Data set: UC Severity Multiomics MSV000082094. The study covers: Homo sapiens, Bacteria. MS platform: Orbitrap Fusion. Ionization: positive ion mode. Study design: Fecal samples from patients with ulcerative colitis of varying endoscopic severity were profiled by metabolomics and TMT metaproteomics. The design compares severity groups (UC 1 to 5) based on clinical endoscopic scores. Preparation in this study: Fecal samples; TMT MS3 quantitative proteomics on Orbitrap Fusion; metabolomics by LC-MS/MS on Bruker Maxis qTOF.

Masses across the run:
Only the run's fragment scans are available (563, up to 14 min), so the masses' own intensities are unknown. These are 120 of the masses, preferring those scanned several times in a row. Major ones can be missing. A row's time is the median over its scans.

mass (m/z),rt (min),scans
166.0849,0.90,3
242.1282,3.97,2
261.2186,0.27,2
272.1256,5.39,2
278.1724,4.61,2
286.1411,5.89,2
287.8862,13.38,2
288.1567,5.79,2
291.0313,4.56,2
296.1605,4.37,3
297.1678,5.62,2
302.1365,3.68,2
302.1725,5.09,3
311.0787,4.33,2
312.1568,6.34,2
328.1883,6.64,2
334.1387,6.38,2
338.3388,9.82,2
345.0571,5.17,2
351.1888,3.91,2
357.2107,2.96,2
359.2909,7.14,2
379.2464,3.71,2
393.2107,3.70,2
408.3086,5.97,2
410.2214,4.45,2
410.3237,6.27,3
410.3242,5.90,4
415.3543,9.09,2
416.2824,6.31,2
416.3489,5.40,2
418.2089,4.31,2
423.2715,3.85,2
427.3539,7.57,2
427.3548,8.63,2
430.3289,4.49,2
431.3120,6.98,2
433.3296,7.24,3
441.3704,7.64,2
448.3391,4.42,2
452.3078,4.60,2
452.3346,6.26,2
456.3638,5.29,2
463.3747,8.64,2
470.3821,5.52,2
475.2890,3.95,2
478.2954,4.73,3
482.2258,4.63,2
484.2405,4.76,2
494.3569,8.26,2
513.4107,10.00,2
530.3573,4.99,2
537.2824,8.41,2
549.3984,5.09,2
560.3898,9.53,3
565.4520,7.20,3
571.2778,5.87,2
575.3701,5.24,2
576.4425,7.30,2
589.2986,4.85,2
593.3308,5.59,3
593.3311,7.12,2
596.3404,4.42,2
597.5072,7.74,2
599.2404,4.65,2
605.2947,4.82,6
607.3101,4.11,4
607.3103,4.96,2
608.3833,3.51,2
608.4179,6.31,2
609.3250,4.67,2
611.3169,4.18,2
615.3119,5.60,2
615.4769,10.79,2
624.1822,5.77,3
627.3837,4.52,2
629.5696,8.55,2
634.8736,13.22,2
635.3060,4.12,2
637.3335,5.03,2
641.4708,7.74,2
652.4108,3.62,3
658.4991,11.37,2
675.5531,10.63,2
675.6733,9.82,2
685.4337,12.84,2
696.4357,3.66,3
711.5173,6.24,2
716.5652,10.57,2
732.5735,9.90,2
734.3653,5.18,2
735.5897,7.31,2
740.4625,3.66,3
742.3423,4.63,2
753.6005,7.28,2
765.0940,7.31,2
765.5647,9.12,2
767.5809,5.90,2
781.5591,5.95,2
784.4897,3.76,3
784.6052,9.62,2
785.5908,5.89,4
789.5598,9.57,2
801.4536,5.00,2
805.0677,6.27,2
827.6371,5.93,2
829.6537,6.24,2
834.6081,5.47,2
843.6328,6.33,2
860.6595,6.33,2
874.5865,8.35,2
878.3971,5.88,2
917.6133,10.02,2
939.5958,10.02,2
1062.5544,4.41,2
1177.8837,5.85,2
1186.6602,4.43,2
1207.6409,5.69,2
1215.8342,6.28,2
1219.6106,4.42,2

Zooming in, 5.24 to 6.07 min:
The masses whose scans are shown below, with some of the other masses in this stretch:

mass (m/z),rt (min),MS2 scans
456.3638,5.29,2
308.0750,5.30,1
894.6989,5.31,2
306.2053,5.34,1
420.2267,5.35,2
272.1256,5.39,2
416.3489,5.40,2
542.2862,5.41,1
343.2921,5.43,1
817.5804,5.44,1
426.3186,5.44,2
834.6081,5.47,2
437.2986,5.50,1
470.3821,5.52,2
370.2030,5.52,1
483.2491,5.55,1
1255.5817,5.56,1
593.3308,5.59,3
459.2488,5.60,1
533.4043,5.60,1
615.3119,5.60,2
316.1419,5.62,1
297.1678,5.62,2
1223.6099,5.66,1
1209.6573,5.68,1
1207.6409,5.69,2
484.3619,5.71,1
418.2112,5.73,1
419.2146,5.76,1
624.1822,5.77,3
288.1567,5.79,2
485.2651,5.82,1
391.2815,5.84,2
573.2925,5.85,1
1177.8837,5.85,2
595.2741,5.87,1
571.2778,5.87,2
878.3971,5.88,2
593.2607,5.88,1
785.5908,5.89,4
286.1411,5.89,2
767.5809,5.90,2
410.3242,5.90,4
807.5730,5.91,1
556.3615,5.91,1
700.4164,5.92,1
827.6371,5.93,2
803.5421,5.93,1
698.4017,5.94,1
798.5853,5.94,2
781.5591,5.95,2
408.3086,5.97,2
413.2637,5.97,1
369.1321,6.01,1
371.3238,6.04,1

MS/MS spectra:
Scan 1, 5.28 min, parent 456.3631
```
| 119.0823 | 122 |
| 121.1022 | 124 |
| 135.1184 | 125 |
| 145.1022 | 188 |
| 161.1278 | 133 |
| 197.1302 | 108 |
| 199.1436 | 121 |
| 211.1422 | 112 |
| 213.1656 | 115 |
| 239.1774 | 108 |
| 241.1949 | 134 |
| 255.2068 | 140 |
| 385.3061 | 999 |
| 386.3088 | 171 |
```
Best ion formula, uncertain: C26H50NO5+.
Peak formulas, by exact mass: m/z 121.1022 C9H13+; m/z 197.1302 C15H17+; m/z 239.1774 C18H23+; m/z 241.1949 C18H25+; m/z 385.3061 C26H41O2+

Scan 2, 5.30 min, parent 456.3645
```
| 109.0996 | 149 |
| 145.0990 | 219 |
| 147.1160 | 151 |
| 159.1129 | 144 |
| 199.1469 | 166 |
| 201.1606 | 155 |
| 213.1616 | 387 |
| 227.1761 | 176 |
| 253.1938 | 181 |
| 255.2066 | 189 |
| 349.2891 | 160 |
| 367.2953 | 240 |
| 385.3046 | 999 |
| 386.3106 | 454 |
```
Tentatively CC(CCC(O)CCO)C1CCC2C3C(O)CC4CC(O)CCC4(C)C3CC(O)C12C or a related isomer (C26H46O5, [M+NH4]+).
Peak formulas, by exact mass: m/z 109.0996 C8H13+; m/z 145.0990 C11H13+; m/z 147.1160 C11H15+; m/z 199.1469 C15H19+; m/z 201.1606 C15H21+; m/z 213.1616 C16H21+; m/z 227.1761 C17H23+; m/z 349.2891 C19H41O5+; m/z 367.2953 C26H39O+; m/z 385.3046 C26H41O2+
Structure candidates for C26H46O5 [M+NH4]+, most likely first: CC(CCC(O)CCO)C1CCC2C3C(O)CC4CC(O)CCC4(C)C3CC(O)C12C: 41%; CC(O)C(O)CCC(C)C1CCC2C3C(O)CC4CC(O)CCC4(C)C3CC(O)C12C: 16%; none of these: 43%

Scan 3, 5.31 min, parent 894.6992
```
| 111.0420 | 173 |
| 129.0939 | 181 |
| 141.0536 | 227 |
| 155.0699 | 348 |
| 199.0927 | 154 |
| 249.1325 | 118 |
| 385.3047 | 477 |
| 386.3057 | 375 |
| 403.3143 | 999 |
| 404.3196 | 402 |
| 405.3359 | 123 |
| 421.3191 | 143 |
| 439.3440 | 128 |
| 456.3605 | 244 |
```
Appears at about the same time as scan 2, and the two masses fit one molecule, C26H46O5, as [M+NH4]+ there and [2M+NH4]+ here. That would make the ion C52H96NO10+.
Peak formulas, by exact mass: m/z 111.0420 C6H7O2+; m/z 141.0536 C7H9O3+; m/z 155.0699 C8H11O3+; m/z 199.0927 C10H15O4+; m/z 249.1325 C11H21O6+; m/z 385.3047 C26H41O2+; m/z 386.3057 C25H40NO2+; m/z 403.3143 C26H43O3+

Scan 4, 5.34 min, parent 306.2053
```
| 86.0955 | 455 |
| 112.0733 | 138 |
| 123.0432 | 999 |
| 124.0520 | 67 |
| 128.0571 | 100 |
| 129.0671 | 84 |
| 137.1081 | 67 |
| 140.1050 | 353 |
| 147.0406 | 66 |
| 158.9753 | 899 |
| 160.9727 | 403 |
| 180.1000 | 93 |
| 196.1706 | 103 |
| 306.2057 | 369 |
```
Best ion formula, uncertain: C18H28NO3+.
Peak formulas, by exact mass: m/z 86.0955 C5H12N+; m/z 112.0733 C6H10NO+; m/z 123.0432 C7H7O2+; m/z 129.0671 C10H9+; m/z 140.1050 C8H14NO+; m/z 180.1000 C10H14NO2+; m/z 306.2057 C18H28NO3+ (precursor)

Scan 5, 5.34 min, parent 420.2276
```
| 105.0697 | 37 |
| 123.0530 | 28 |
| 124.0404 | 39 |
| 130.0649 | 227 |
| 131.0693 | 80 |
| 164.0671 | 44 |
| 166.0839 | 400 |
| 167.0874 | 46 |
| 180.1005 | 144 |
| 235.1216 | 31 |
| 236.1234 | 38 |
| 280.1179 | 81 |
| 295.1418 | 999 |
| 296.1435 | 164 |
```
Best ion formula, uncertain: C25H30N3O3+.
Peak formulas, by exact mass: m/z 130.0649 C9H8N+; m/z 166.0839 C9H12NO2+; m/z 180.1005 C10H14NO2+; m/z 295.1418 C18H19N2O2+

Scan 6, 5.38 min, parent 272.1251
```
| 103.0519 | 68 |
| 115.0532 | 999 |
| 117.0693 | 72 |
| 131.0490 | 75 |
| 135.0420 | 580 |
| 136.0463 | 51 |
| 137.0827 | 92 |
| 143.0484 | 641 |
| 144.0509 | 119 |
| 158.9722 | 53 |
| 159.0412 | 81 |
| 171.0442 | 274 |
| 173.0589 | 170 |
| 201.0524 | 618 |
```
Ion formula C16H18NO3+; adduct and structure open. Class: Benzodioxoles.
Peak formulas, by exact mass: m/z 103.0519 C8H7+; m/z 115.0532 C9H7+; m/z 117.0693 C9H9+; m/z 131.0490 C9H7O+; m/z 135.0420 C8H7O2+; m/z 143.0484 C10H7O+; m/z 159.0412 C10H7O2+; m/z 171.0442 C11H7O2+; m/z 173.0589 C11H9O2+ loss of C5H9NO; m/z 201.0524 C12H9O3+ loss of C4H9N

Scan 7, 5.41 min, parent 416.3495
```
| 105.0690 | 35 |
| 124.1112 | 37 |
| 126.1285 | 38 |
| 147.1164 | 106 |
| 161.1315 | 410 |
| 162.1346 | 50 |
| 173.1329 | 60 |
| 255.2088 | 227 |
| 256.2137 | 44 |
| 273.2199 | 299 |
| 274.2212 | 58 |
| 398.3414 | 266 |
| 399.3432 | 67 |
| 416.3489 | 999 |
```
Formula C27H45NO2, ion [M+H]+. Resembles Tomatidine (CC1CCC2(NC1)OC1CC3C4CCC5CC(O)CCC5(C)C4CCC3(C)C1C2C) but not peak for peak; possibly an isomer. Compound class: Lipids and lipid-like molecules / Steroids and steroid derivatives.
Peak formulas, by exact mass: m/z 124.1112 C8H14N+; m/z 126.1285 C8H16N+; m/z 147.1164 C11H15+; m/z 161.1315 C12H17+; m/z 255.2088 C19H27+; m/z 273.2199 C19H29O+; m/z 398.3414 C27H44NO+ loss of H2O; m/z 416.3489 C27H46NO2+ (precursor)

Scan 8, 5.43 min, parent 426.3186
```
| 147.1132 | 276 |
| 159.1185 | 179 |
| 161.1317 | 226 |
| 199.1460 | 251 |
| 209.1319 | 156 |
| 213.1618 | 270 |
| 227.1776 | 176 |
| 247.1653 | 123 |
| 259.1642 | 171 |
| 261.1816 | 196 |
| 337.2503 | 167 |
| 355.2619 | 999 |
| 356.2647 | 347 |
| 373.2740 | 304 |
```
[M+NH4]+ of C24H40O5. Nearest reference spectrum cholic acid, CC(CCC(=O)O)C1CCC2C3C(O)CC4CC(O)CCC4(C)C3CC(O)C12C; the fit is partial, so an isomer is as likely.
Peak formulas, by exact mass: m/z 161.1317 C12H17+; m/z 199.1460 C15H19+; m/z 209.1319 C16H17+; m/z 213.1618 C16H21+; m/z 227.1776 C17H23+; m/z 337.2503 C24H33O+; m/z 355.2619 C24H35O2+

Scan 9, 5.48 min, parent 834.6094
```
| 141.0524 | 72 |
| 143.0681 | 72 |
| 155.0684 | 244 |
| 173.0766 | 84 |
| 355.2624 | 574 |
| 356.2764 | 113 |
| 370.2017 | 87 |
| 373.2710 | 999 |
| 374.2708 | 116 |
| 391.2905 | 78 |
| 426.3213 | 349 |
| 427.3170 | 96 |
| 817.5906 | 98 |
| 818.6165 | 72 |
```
Comes out with scan 8, and together they fit one molecule, C24H40O5, as [M+NH4]+ there and [2M+NH4]+ here. The ion is then C48H84NO10+.
Peak formulas, by exact mass: m/z 141.0524 C7H9O3+; m/z 143.0681 C7H11O3+; m/z 155.0684 C8H11O3+; m/z 355.2624 C24H35O2+; m/z 356.2764 C20H38NO4+; m/z 373.2710 C24H37O3+; m/z 426.3213 C24H44NO5+; m/z 427.3170 C28H43O3+

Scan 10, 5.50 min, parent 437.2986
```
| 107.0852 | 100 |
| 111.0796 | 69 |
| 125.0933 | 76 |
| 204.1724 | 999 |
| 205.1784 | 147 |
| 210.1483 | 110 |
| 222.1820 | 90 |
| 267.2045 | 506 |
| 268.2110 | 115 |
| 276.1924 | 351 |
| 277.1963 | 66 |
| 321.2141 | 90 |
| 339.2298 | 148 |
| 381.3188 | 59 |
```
Best ion formula, uncertain: C24H41N2O5+.
Peak formulas, by exact mass: m/z 107.0852 C8H11+; m/z 111.0796 C7H11O+; m/z 125.0933 C8H13O+; m/z 204.1724 C14H22N+; m/z 210.1483 C12H20NO2+; m/z 222.1820 C14H24NO+; m/z 267.2045 C15H27N2O2+; m/z 276.1924 C17H26NO2+; m/z 321.2141 C18H29N2O3+; m/z 339.2298 C23H31O2+

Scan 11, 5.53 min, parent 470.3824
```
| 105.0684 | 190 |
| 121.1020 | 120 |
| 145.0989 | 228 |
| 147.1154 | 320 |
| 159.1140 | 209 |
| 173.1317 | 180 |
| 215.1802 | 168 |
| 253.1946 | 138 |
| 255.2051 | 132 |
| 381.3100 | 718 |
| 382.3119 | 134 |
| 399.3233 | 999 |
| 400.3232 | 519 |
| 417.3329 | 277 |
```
Likely formula C27H48O5 ([M+NH4]+, ion C27H52NO5+).
Peak formulas, by exact mass: m/z 105.0684 C8H9+; m/z 121.1020 C9H13+; m/z 145.0989 C11H13+; m/z 147.1154 C11H15+; m/z 159.1140 C12H15+; m/z 173.1317 C13H17+; m/z 215.1802 C16H23+; m/z 253.1946 C19H25+; m/z 381.3100 C27H41O+; m/z 399.3233 C27H43O2+; m/z 417.3329 C27H45O3+ loss of 2 H2O + NH3
Structure candidates for C27H48O5 [M+NH4]+, most likely first: 5beta-Bufol, CC(CCCC(C)(O)CO)C1CCC2C3C(O)CC4CC(O)CCC4(C)C3CC(O)C12C: 14%; 5b-Cholestane-3a,7a,12a,24,25-pentol, CC(CCC(O)C(C)(C)O)C1CCC2C3C(O)CC4CC(O)CCC4(C)C3CC(O)C12C: 8%; 5b-Cholestane-3a,7a,12a,23R,25-pentol, CC(CC(O)CC(C)(C)O)C1CCC2C3C(O)CC4CC(O)CCC4(C)C3CC(O)C12C: 5%; 5beta-cholestane-3alpha,7alpha,12alpha,24,26-pentol, CC(CO)C(O)CCC(C)C1CCC2C3C(O)CC4CC(O)CCC4(C)C3CC(O)C12C: 4%; none of these: 69%

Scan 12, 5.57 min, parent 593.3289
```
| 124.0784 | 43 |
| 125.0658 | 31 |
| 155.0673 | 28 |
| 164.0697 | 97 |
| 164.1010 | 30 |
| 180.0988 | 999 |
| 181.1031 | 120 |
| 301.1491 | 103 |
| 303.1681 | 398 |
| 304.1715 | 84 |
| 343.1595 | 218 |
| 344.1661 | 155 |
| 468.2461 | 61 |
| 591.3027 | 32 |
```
[M+H]+ of C33H44N4O6; best candidate, uncertain: Urobilinogen, CCC1=C(C)C(Cc2[nH]c(Cc3[nH]c(CC4NC(=O)C(C)=C4CC)c(C)c3CCC(=O)O)c(CCC(=O)O)c2C)NC1=O. Class: Tetrapyrroles and derivatives.
Peak formulas, by exact mass: m/z 164.0697 C9H10NO2+; m/z 303.1681 C17H23N2O3+
Structure candidates for C33H44N4O6 [M+H]+, most likely first: Urobilinogen, CCC1=C(C)C(Cc2[nH]c(Cc3[nH]c(CC4NC(=O)C(C)=C4CC)c(C)c3CCC(=O)O)c(CCC(=O)O)c2C)NC1=O: 62%; CCC1=C(C)C(Cc2[nH]c(Cc3[nH]c(CC4NC(=O)C(CC)=C4C)c(C)c3CCC(=O)O)c(CCC(=O)O)c2C)NC1=O: 6%; none of these: 32%

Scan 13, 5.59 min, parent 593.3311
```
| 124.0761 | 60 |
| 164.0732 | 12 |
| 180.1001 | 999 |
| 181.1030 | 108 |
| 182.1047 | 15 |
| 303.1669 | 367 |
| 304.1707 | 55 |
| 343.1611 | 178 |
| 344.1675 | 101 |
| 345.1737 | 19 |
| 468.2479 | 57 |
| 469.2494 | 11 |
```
[M+H]+ of C33H44N4O6; best candidate, uncertain: Urobilinogen, CCC1=C(C)C(Cc2[nH]c(Cc3[nH]c(CC4NC(=O)C(C)=C4CC)c(C)c3CCC(=O)O)c(CCC(=O)O)c2C)NC1=O. Class: Tetrapyrroles and derivatives.
Peak formulas, by exact mass: m/z 124.0761 C7H10NO+; m/z 180.1001 C10H14NO2+
Structure candidates for C33H44N4O6 [M+H]+, most likely first: Urobilinogen, CCC1=C(C)C(Cc2[nH]c(Cc3[nH]c(CC4NC(=O)C(C)=C4CC)c(C)c3CCC(=O)O)c(CCC(=O)O)c2C)NC1=O: 65%; CCC1=C(C)C(Cc2[nH]c(Cc3[nH]c(CC4NC(=O)C(CC)=C4C)c(C)c3CCC(=O)O)c(CCC(=O)O)c2C)NC1=O: 6%; none of these: 29%

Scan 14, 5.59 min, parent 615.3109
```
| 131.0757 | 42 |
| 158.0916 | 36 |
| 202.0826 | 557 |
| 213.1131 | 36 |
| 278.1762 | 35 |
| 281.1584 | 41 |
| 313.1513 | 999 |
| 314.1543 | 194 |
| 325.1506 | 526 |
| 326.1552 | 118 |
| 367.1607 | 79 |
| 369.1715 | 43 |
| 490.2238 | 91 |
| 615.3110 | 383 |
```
Elutes with scan 12, and the two masses fit one molecule, C33H44N4O6, as [M+H]+ there and [M+Na]+ here. [M+Na]+ of C33H44N4O6; best candidate, uncertain: Urobilinogen, CCC1=C(C)C(Cc2[nH]c(Cc3[nH]c(CC4NC(=O)C(C)=C4CC)c(C)c3CCC(=O)O)c(CCC(=O)O)c2C)NC1=O. Class: Tetrapyrroles and derivatives.
Structure candidates for C33H44N4O6 [M+Na]+, most likely first: Urobilinogen, CCC1=C(C)C(Cc2[nH]c(Cc3[nH]c(CC4NC(=O)C(C)=C4CC)c(C)c3CCC(=O)O)c(CCC(=O)O)c2C)NC1=O: 70%; CCC1=C(C)C(Cc2[nH]c(Cc3[nH]c(CC4NC(=O)C(CC)=C4C)c(C)c3CCC(=O)O)c(CCC(=O)O)c2C)NC1=O: 8%; none of these: 22%

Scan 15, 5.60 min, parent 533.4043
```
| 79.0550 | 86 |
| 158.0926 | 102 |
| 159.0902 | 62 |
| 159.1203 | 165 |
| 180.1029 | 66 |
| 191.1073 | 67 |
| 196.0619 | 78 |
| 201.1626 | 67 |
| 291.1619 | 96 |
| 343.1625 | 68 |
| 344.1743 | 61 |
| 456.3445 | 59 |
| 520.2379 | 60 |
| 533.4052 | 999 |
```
Low-mass fragments fit 79.0550 C6H7+. No formula scored well. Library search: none.

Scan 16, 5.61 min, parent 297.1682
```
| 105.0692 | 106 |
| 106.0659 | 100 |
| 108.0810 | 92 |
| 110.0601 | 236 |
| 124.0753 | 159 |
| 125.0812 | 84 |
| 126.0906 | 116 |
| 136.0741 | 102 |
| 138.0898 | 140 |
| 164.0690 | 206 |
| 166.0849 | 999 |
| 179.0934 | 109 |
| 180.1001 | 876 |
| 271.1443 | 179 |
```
Low-mass fragments fit 108.0810 C7H10N+. Ranked ion formulas (unconfirmed): C17H21N4O+ 0.33. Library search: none.

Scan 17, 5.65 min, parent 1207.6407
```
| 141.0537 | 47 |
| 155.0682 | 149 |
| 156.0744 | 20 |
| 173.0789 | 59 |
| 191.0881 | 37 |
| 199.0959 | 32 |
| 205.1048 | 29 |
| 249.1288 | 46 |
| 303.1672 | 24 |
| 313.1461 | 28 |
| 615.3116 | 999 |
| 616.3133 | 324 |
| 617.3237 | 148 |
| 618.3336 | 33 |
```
Ion formula C66H88N8NaO12+; adduct and structure open. Much of the strong signal is not assigned to this ion.

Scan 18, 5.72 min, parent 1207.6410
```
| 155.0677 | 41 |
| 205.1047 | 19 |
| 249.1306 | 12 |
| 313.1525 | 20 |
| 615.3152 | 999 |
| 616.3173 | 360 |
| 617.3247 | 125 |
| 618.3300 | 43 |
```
Ion formula C66H88N8NaO12+; adduct and structure open. Much of the strong signal is not assigned to this ion.

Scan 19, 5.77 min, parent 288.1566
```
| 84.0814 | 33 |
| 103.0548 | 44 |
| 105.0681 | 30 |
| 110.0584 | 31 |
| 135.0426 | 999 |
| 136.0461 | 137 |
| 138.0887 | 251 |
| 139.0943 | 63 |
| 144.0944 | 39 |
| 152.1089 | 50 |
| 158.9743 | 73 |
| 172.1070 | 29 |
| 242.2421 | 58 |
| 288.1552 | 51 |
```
Likely formula C17H21NO3 ([M+H]+, ion C17H22NO3+). Class: Benzodioxoles. This scan alone may not settle the call.
Peak formulas, by exact mass: m/z 103.0548 C8H7+; m/z 135.0426 C8H7O2+; m/z 138.0887 C8H12NO+; m/z 288.1552 C17H22NO3+ (precursor)
Structure candidates for C17H21NO3 [M+H]+, most likely first: 5-(1,3-benzodioxol-5-yl)-1-piperidin-1-ylpent-4-en-1-one, O=C(CCC=Cc1ccc2c(c1)OCO2)N1CCCCC1 (in silico): 14%; none of these: 86%

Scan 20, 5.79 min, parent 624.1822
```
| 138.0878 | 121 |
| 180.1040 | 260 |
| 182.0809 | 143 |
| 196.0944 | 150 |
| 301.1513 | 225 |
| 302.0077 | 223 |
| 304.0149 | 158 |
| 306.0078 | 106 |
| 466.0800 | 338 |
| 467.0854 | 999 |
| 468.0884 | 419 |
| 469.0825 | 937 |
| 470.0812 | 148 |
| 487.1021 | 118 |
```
Ranked ion formulas (unconfirmed): C30H35NNaO10S+ 0.13. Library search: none.

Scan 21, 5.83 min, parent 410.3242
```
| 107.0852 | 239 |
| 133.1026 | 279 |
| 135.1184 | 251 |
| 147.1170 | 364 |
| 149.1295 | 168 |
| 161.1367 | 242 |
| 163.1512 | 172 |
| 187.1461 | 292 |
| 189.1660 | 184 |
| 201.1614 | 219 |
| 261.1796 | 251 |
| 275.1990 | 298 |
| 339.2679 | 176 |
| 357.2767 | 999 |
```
Likely formula C24H40O4 ([M+NH4]+, ion C24H44NO4+).

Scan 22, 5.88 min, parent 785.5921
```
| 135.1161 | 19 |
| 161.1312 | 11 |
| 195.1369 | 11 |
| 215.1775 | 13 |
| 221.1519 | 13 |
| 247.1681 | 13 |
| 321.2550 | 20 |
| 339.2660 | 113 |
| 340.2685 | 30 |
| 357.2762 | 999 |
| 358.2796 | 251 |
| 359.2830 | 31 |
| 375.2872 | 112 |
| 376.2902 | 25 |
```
Elutes with scan 21, and together they fit one molecule, C24H40O4, as [M+NH4]+ there and [2M+H]+ here. The ion is then C48H81O8+.
Peak formulas, by exact mass: m/z 339.2660 C24H35O+; m/z 357.2762 C24H37O2+; m/z 375.2872 C24H39O3+

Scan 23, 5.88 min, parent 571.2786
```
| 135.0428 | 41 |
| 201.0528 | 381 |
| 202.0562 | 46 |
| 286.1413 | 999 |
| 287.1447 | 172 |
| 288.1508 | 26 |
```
Ion formula C34H39N2O6+; adduct and structure open. Class: Benzodioxoles.
Peak formulas, by exact mass: m/z 135.0428 C8H7O2+; m/z 201.0528 C12H9O3+; m/z 286.1413 C17H20NO3+

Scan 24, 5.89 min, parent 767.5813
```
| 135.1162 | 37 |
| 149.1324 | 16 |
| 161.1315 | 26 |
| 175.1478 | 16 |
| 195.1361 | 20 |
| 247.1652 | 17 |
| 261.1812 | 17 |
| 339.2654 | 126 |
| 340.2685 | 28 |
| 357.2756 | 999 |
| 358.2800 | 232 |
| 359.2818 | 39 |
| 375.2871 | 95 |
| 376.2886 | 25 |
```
Likely formula C48H78O7 ([M+H]+, ion C48H79O7+). Class: Steroids and steroid derivatives.
Peak formulas, by exact mass: m/z 339.2654 C24H35O+; m/z 357.2756 C24H37O2+; m/z 375.2871 C24H39O3+
Structure candidates for C48H78O7 [M+H]+, most likely first: CC(CCC(=O)OC1CCC2(C)C(C1)CC(O)C1C2CCC2(C)C(C(C)CCC(=O)O)CCC12)C1CCC2C3C(O)CC4CC(O)CCC4(C)C3CCC12C: 12%; CC(CCC(=O)OC1CCC2(C)C(CCC3C2CC(O)C2(C)C(C(C)CCC(=O)O)CCC32)C1)C1CCC2C3CCC4CC(O)CCC4(C)C3CC(O)C12C: 8%; CC(CCC(=O)O)C1CCC2C3C(O)CC4CC(OC(=O)CCC(C)C5CCC6C7CCC8CC(O)CCC8(C)C7CC(O)C56C)CCC4(C)C3CCC12C: 3%; CC(CCC(=O)OC1CCC2(C)C(C1)CC(O)C1C2CCC2(C)C(C(C)CCC(=O)O)CCC12)C1CCC2C3CC(O)C4CC(O)CCC4(C)C3CCC12C: 3%; CC(CCC(=O)OC1CC2CC(O)CCC2(C)C2CCC3(C)C(C(C)CCC(=O)O)CCC3C12)C1CCC2C3C(O)CC4CC(O)CCC4(C)C3CCC12C: 3%; none of these: 71%

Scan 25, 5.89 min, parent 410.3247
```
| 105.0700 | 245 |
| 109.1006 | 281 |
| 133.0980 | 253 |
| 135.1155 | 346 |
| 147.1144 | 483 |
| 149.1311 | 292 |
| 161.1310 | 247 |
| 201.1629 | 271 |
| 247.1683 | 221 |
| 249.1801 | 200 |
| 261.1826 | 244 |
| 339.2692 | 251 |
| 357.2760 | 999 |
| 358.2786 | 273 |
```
[M+NH4]+ of C24H40O4; probably Deoxycholic acid, CC(CCC(=O)O)C1CCC2C3CCC4CC(O)CCC4(C)C3CC(O)C12C or a near isomer. Class: Steroids and steroid derivatives.
Peak formulas, by exact mass: m/z 105.0700 C8H9+; m/z 109.1006 C8H13+; m/z 135.1155 C10H15+; m/z 147.1144 C11H15+; m/z 149.1311 C11H17+; m/z 161.1310 C12H17+; m/z 201.1629 C15H21+; m/z 249.1801 C16H25O2+; m/z 339.2692 C24H35O+; m/z 357.2760 C24H37O2+ loss of 2 H2O + NH3
Structure candidates for C24H40O4 [M+NH4]+, most likely first: Deoxycholic acid, CC(CCC(=O)O)C1CCC2C3CCC4CC(O)CCC4(C)C3CC(O)C12C: 39%; Hyodeoxycholic acid, CC(CCC(=O)O)C1CCC2C3CC(O)C4CC(O)CCC4(C)C3CCC12C: 8%; ChenoDeoxyCholic acid, CC(CCC(=O)O)C1CCC2C3C(O)CC4CC(O)CCC4(C)C3CCC12C: 8%; CC(CCC(=O)O)C1CCC2C3CCC4CC(O)CCC4(C)C3C(O)CC12C: 4%; 11beta,12beta-Dihydroxy-5beta-cholan-24-oic Acid, CC(CCC(=O)O)C1CCC2C3CCC4CCCCC4(C)C3C(O)C(O)C12C: 4%; none of these: 37%

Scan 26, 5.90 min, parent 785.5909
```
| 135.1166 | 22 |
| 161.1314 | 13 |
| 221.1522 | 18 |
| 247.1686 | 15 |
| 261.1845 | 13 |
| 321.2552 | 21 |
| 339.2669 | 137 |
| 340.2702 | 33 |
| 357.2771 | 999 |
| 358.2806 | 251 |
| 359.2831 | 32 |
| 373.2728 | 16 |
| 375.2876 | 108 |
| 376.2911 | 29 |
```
Appears at about the same time as scan 25, and the two masses fit one molecule, C24H40O4, as [M+NH4]+ there and [2M+H]+ here. The ion is then C48H81O8+.
Peak formulas, by exact mass: m/z 339.2669 C24H35O+; m/z 357.2771 C24H37O2+; m/z 375.2876 C24H39O3+

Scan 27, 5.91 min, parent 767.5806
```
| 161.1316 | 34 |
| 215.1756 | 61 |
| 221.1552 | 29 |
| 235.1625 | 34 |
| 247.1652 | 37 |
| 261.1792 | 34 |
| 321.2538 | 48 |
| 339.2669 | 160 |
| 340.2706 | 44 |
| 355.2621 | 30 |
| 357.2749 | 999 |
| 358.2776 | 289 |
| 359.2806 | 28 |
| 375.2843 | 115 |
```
Likely formula C48H78O7 ([M+H]+, ion C48H79O7+).
Peak formulas, by exact mass: m/z 215.1756 C16H23+; m/z 321.2538 C24H33+; m/z 339.2669 C24H35O+; m/z 357.2749 C24H37O2+; m/z 375.2843 C24H39O3+
Structure candidates for C48H78O7 [M+H]+, most likely first: CC(CCC(=O)OC1CCC2(C)C(C1)CC(O)C1C2CCC2(C)C(C(C)CCC(=O)O)CCC12)C1CCC2C3C(O)CC4CC(O)CCC4(C)C3CCC12C: 12%; CC(CCC(=O)OC1CCC2(C)C(CCC3C2CC(O)C2(C)C(C(C)CCC(=O)O)CCC32)C1)C1CCC2C3CCC4CC(O)CCC4(C)C3CC(O)C12C: 8%; CC(CCC(=O)O)C1CCC2C3C(O)CC4CC(OC(=O)CCC(C)C5CCC6C7CCC8CC(O)CCC8(C)C7CC(O)C56C)CCC4(C)C3CCC12C: 3%; CC(CCC(=O)OC1CCC2(C)C(C1)CC(O)C1C2CCC2(C)C(C(C)CCC(=O)O)CCC12)C1CCC2C3CC(O)C4CC(O)CCC4(C)C3CCC12C: 3%; CC(CCC(=O)OC1CC2CC(O)CCC2(C)C2CCC3(C)C(C(C)CCC(=O)O)CCC3C12)C1CCC2C3C(O)CC4CC(O)CCC4(C)C3CCC12C: 3%; none of these: 71%

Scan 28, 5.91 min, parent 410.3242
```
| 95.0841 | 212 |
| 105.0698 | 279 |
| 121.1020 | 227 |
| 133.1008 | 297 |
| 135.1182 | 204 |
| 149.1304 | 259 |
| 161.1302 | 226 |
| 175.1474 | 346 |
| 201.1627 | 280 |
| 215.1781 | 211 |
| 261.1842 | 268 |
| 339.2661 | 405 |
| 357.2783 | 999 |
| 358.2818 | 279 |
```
Likely formula C24H40O4 ([M+NH4]+, ion C24H44NO4+).
Peak formulas, by exact mass: m/z 95.0841 C7H11+; m/z 105.0698 C8H9+; m/z 121.1020 C9H13+; m/z 133.1008 C10H13+; m/z 149.1304 C11H17+; m/z 161.1302 C12H17+; m/z 175.1474 C13H19+; m/z 201.1627 C15H21+; m/z 215.1781 C16H23+; m/z 339.2661 C24H35O+; m/z 357.2783 C24H37O2+ loss of 2 H2O + NH3
Structure candidates for C24H40O4 [M+NH4]+, most likely first: Deoxycholic acid, CC(CCC(=O)O)C1CCC2C3CCC4CC(O)CCC4(C)C3CC(O)C12C: 20%; CC(CCC(=O)O)C1CCC2C3CCC4CC(O)CCC4(C)C3C(O)CC12C: 13%; ChenoDeoxyCholic acid, CC(CCC(=O)O)C1CCC2C3C(O)CC4CC(O)CCC4(C)C3CCC12C: 8%; 1beta,3alpha-Dihydroxy-5beta-cholan-24-oic Acid, CC(CCC(=O)O)C1CCC2C3CCC4CC(O)CC(O)C4(C)C3CCC12C: 6%; Isodeoxycholic acid, CC(CCC(=O)O)C1CCC2C3C(O)CC4CCCCC4(C)C3CC(O)C12C: 6%; none of these: 47%

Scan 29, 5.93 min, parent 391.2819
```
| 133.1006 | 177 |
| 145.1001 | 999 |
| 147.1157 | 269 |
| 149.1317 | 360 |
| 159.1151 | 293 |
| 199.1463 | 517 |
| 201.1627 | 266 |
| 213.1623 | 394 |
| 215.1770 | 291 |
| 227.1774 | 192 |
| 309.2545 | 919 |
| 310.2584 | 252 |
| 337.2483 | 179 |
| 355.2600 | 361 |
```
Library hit: 12-Ketolithocholic acid; C24H38O4; [M+H]+; CC(CCC(=O)O)C1CCC2C3CCC4CC(O)CCC4(C)C3CC(=O)C12C.
Peak formulas, by exact mass: m/z 133.1006 C10H13+; m/z 145.1001 C11H13+; m/z 147.1157 C11H15+; m/z 149.1317 C11H17+; m/z 159.1151 C12H15+; m/z 199.1463 C15H19+; m/z 201.1627 C15H21+; m/z 213.1623 C16H21+; m/z 215.1770 C16H23+; m/z 227.1774 C17H23+; m/z 309.2545 C23H33+; m/z 337.2483 C24H33O+ loss of 3 H2O; m/z 355.2600 C24H35O2+ loss of 2 H2O

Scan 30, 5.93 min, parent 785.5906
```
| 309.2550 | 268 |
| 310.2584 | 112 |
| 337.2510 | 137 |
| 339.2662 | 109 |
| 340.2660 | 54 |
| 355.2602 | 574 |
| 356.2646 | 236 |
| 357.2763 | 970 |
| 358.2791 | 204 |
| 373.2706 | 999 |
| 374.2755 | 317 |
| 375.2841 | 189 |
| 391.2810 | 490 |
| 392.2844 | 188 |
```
Comes out with scan 25, and together they fit one molecule, C24H40O4, as [M+NH4]+ there and [2M+H]+ here. The ion is then C48H81O8+.
Peak formulas, by exact mass: m/z 309.2550 C23H33+; m/z 337.2510 C24H33O+; m/z 339.2662 C24H35O+; m/z 355.2602 C24H35O2+; m/z 357.2763 C24H37O2+; m/z 373.2706 C24H37O3+; m/z 375.2841 C24H39O3+; m/z 391.2810 C24H39O4+

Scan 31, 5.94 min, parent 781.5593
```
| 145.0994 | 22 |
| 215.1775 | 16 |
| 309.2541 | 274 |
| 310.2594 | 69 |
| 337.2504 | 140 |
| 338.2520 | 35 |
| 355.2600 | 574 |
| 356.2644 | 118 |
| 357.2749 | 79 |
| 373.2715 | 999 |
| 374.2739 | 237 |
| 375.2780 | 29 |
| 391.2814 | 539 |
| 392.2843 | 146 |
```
Ion formula C48H77O8+; adduct and structure open. Class: Steroids and steroid derivatives.
Peak formulas, by exact mass: m/z 309.2541 C23H33+; m/z 337.2504 C24H33O+; m/z 355.2600 C24H35O2+; m/z 357.2749 C24H37O2+; m/z 373.2715 C24H37O3+; m/z 391.2814 C24H39O4+

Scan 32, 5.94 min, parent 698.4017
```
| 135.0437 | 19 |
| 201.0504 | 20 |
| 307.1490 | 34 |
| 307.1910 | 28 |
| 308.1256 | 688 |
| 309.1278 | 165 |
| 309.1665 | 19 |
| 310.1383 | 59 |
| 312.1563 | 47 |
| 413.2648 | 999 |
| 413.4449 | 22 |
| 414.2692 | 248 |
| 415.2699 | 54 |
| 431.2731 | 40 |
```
Ranked ion formulas (unconfirmed): C43H56NO7+ 0.18; C36H60NO12+ 0.11. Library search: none.

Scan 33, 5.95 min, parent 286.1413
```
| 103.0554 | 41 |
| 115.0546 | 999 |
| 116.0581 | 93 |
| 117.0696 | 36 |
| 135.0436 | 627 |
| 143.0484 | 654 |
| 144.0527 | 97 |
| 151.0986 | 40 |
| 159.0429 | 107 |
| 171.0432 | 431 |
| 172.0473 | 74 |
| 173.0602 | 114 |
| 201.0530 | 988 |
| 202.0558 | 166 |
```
Level 2: Piperine | C17H19NO3 | [M+H]+ | O=C(C=CC=Cc1ccc2c(c1)OCO2)N1CCCCC1. (Alkaloids and derivatives).
Peak formulas, by exact mass: m/z 103.0554 C8H7+; m/z 115.0546 C9H7+; m/z 117.0696 C9H9+; m/z 135.0436 C8H7O2+; m/z 143.0484 C10H7O+; m/z 159.0429 C10H7O2+; m/z 171.0432 C11H7O2+; m/z 173.0602 C11H9O2+ (*C=CC=Cc1ccc2c(c1)OCO2); m/z 201.0530 C12H9O3+ (*C(=O)C=CC=Cc1ccc2c(c1)OCO2)

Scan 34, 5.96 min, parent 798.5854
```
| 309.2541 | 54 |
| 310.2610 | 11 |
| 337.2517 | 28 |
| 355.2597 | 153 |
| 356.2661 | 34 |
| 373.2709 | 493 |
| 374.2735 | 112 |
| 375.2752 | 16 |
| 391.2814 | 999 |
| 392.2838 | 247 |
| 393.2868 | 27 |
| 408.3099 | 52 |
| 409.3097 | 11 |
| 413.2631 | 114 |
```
Best ion formula, uncertain: C48H80NO8+. This ion alone may not settle the call.
Peak formulas, by exact mass: m/z 309.2541 C23H33+; m/z 355.2597 C24H35O2+; m/z 373.2709 C24H37O3+; m/z 391.2814 C24H39O4+; m/z 408.3099 C24H42NO4+; m/z 413.2631 C26H37O4+

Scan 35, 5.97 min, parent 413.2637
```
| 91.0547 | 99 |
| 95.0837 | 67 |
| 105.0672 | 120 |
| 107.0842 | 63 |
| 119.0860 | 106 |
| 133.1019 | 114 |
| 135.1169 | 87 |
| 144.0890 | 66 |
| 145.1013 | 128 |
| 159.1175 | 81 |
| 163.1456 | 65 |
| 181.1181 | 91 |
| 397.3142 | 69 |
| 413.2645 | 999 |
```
[M+Na]+ of C24H38O4; probably 12-Ketolithocholic acid, CC(CCC(=O)O)C1CCC2C3CCC4CC(O)CCC4(C)C3CC(=O)C12C or a near isomer. Class: Steroids and steroid derivatives. This ion alone may not settle the call.
Peak formulas, by exact mass: m/z 91.0547 C7H7+; m/z 119.0860 C9H11+; m/z 133.1019 C10H13+; m/z 135.1169 C10H15+; m/z 145.1013 C11H13+; m/z 159.1175 C12H15+; m/z 181.1181 C9H18NaO2+; m/z 413.2645 C24H38NaO4+ (precursor)

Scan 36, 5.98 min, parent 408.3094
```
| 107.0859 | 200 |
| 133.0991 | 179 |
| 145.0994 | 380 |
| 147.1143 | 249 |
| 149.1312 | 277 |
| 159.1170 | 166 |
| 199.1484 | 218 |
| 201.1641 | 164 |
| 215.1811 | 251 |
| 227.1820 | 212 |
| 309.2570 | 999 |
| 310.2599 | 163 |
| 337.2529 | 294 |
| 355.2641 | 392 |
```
Comes out with scan 35, and together they fit one molecule, C24H38O4, as [M+Na]+ there and [M+NH4]+ here. [M+NH4]+ of C24H38O4; best candidate, uncertain: 12-Ketolithocholic acid, CC(CCC(=O)O)C1CCC2C3CCC4CC(O)CCC4(C)C3CC(=O)C12C.
Peak formulas, by exact mass: m/z 107.0859 C8H11+; m/z 133.0991 C10H13+; m/z 145.0994 C11H13+; m/z 147.1143 C11H15+; m/z 149.1312 C11H17+; m/z 159.1170 C12H15+; m/z 199.1484 C15H19+; m/z 201.1641 C15H21+; m/z 309.2570 C23H33+; m/z 337.2529 C24H33O+; m/z 355.2641 C24H35O2+ loss of 2 H2O + NH3
Structure candidates for C24H38O4 [M+NH4]+, most likely first: 12-Ketolithocholic acid, CC(CCC(=O)O)C1CCC2C3CCC4CC(O)CCC4(C)C3CC(=O)C12C: 56%; 7beta-Hydroxy-12-oxo-5beta-cholan-24-oic Acid, CC(CCC(=O)O)C1CCC2C3C(O)CC4CCCCC4(C)C3CC(=O)C12C: 6%; 7alpha-hydroxy-3-oxo-5beta-cholan-24-oate, CC(CCC(=O)O)C1CCC2C3C(O)CC4CC(=O)CCC4(C)C3CCC12C: 6%; none of these: 32%

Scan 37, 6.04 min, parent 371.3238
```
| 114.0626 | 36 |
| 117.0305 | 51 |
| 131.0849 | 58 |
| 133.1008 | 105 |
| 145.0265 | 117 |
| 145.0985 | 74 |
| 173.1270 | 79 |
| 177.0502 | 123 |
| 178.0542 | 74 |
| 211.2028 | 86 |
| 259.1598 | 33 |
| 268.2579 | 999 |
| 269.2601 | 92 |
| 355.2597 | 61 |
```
Ion formula C21H43N2O3+; adduct and structure open. This scan alone may not settle the call. Much of the strong signal is not assigned to this ion.

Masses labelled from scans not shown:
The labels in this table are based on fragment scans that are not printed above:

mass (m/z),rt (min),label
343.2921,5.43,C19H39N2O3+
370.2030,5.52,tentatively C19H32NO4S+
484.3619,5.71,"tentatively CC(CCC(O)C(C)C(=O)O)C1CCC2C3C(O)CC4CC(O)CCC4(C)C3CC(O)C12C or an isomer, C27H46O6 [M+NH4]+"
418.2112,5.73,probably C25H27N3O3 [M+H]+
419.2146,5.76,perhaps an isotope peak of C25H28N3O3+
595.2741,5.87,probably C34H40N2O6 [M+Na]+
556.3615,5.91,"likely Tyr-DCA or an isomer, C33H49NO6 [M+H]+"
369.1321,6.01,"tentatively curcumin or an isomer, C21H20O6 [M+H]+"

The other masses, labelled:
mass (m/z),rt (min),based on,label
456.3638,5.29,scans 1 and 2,"tentatively CC(CCC(O)CCO)C1CCC2C3C(O)CC4CC(O)CCC4(C)C3CC(O)C12C or an isomer, C26H46O5 [M+NH4]+"
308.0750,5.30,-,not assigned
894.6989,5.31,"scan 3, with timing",probably [2M+NH4]+ of the molecule that gives 456.3638 (C26H46O5)
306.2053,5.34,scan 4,tentatively C18H28NO3+
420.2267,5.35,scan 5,tentatively C25H30N3O3+
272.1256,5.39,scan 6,C16H18NO3+
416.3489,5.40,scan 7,"tentatively Tomatidine or an isomer, C27H45NO2 [M+H]+"
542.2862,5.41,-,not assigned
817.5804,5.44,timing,probably [2M+H]+ of the molecule that gives 426.3186 (tentatively cholic acid or an isomer)
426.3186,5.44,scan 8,"tentatively cholic acid or an isomer, C24H40O5 [M+NH4]+"
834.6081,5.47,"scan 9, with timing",probably [2M+NH4]+ of the molecule that gives 426.3186 (tentatively cholic acid or an isomer)
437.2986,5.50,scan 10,tentatively C24H41N2O5+
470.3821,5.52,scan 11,probably C27H48O5 [M+NH4]+
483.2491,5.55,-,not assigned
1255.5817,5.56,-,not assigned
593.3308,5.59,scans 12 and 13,"tentatively Urobilinogen, C33H44N4O6 [M+H]+"
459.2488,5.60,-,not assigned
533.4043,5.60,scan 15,not assigned
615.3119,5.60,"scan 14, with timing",probably [M+Na]+ of the molecule that gives 593.3308 (tentatively Urobilinogen)
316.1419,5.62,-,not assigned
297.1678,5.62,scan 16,not assigned
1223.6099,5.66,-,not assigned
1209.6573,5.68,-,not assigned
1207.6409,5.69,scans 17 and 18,probably C66H88N8NaO12+ (the spectrum may be mixed)
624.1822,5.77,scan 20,not assigned
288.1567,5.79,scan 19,probably C17H21NO3 [M+H]+
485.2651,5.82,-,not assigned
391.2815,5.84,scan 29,"putatively 12-Ketolithocholic acid, C24H38O4 [M+H]+"
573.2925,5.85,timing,probably [M+H]+ of the molecule that gives 595.2741 (C34H40N2O6)
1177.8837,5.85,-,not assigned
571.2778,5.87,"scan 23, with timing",probably [2M+H]+ of the molecule that gives 286.1411 (putatively Piperine)
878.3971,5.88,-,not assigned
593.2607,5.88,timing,probably [2M+Na]+ of the molecule that gives 286.1411 (putatively Piperine)
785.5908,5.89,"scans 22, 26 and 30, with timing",probably [2M+H]+ of the molecule that gives 410.3242 (likely Deoxycholic acid or an isomer)
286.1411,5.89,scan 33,"putatively Piperine, C17H19NO3 [M+H]+"
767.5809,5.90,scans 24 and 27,probably C48H78O7 [M+H]+
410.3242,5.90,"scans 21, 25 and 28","likely Deoxycholic acid or an isomer, C24H40O4 [M+NH4]+"
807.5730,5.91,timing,probably [2M+Na]+ of the molecule that gives 410.3242 (likely Deoxycholic acid or an isomer)
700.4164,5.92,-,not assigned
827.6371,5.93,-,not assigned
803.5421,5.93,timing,probably [2M+Na]+ of the molecule that gives 413.2637 (likely 12-Ketolithocholic acid or an isomer)
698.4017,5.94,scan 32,not assigned
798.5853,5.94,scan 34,tentatively C48H80NO8+
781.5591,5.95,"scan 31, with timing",probably [2M+H]+ of the molecule that gives 413.2637 (likely 12-Ketolithocholic acid or an isomer)
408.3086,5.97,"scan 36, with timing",probably [M+NH4]+ of the molecule that gives 413.2637 (likely 12-Ketolithocholic acid or an isomer)
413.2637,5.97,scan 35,"likely 12-Ketolithocholic acid or an isomer, C24H38O4 [M+Na]+"
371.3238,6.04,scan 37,probably C21H43N2O3+ (the spectrum may be mixed)

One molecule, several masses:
- At 5.29 min, 2 masses probably come from one molecule, tentatively CC(CCC(O)CCO)C1CCC2C3C(O)CC4CC(O)CCC4(C)C3CC(O)C12C or an isomer (C26H46O5): 456.3638 [M+NH4]+ and 894.6989 [2M+NH4]+.
- At 5.44 min, 3 masses probably come from one molecule, tentatively cholic acid or an isomer (C24H40O5): 426.3186 [M+NH4]+, 817.5804 [2M+H]+ and 834.6081 [2M+NH4]+.
- At 5.59 min, 2 masses probably come from one molecule, tentatively Urobilinogen (C33H44N4O6): 593.3308 [M+H]+ and 615.3119 [M+Na]+.
- At 5.87 min, 2 masses probably come from one molecule, C34H40N2O6: 595.2741 [M+Na]+ and 573.2925 [M+H]+.
- At 5.89 min, 3 masses probably come from one molecule, putatively Piperine (C17H19NO3): 286.1411 [M+H]+, 571.2778 [2M+H]+ and 593.2607 [2M+Na]+.
- At 5.90 min, 3 masses probably come from one molecule, likely Deoxycholic acid or an isomer (C24H40O4): 410.3242 [M+NH4]+, 785.5908 [2M+H]+ and 807.5730 [2M+Na]+.
- At 5.97 min, 4 masses probably come from one molecule, likely 12-Ketolithocholic acid or an isomer (C24H38O4): 413.2637 [M+Na]+, 408.3086 [M+NH4]+, 781.5591 [2M+H]+ and 803.5421 [2M+Na]+.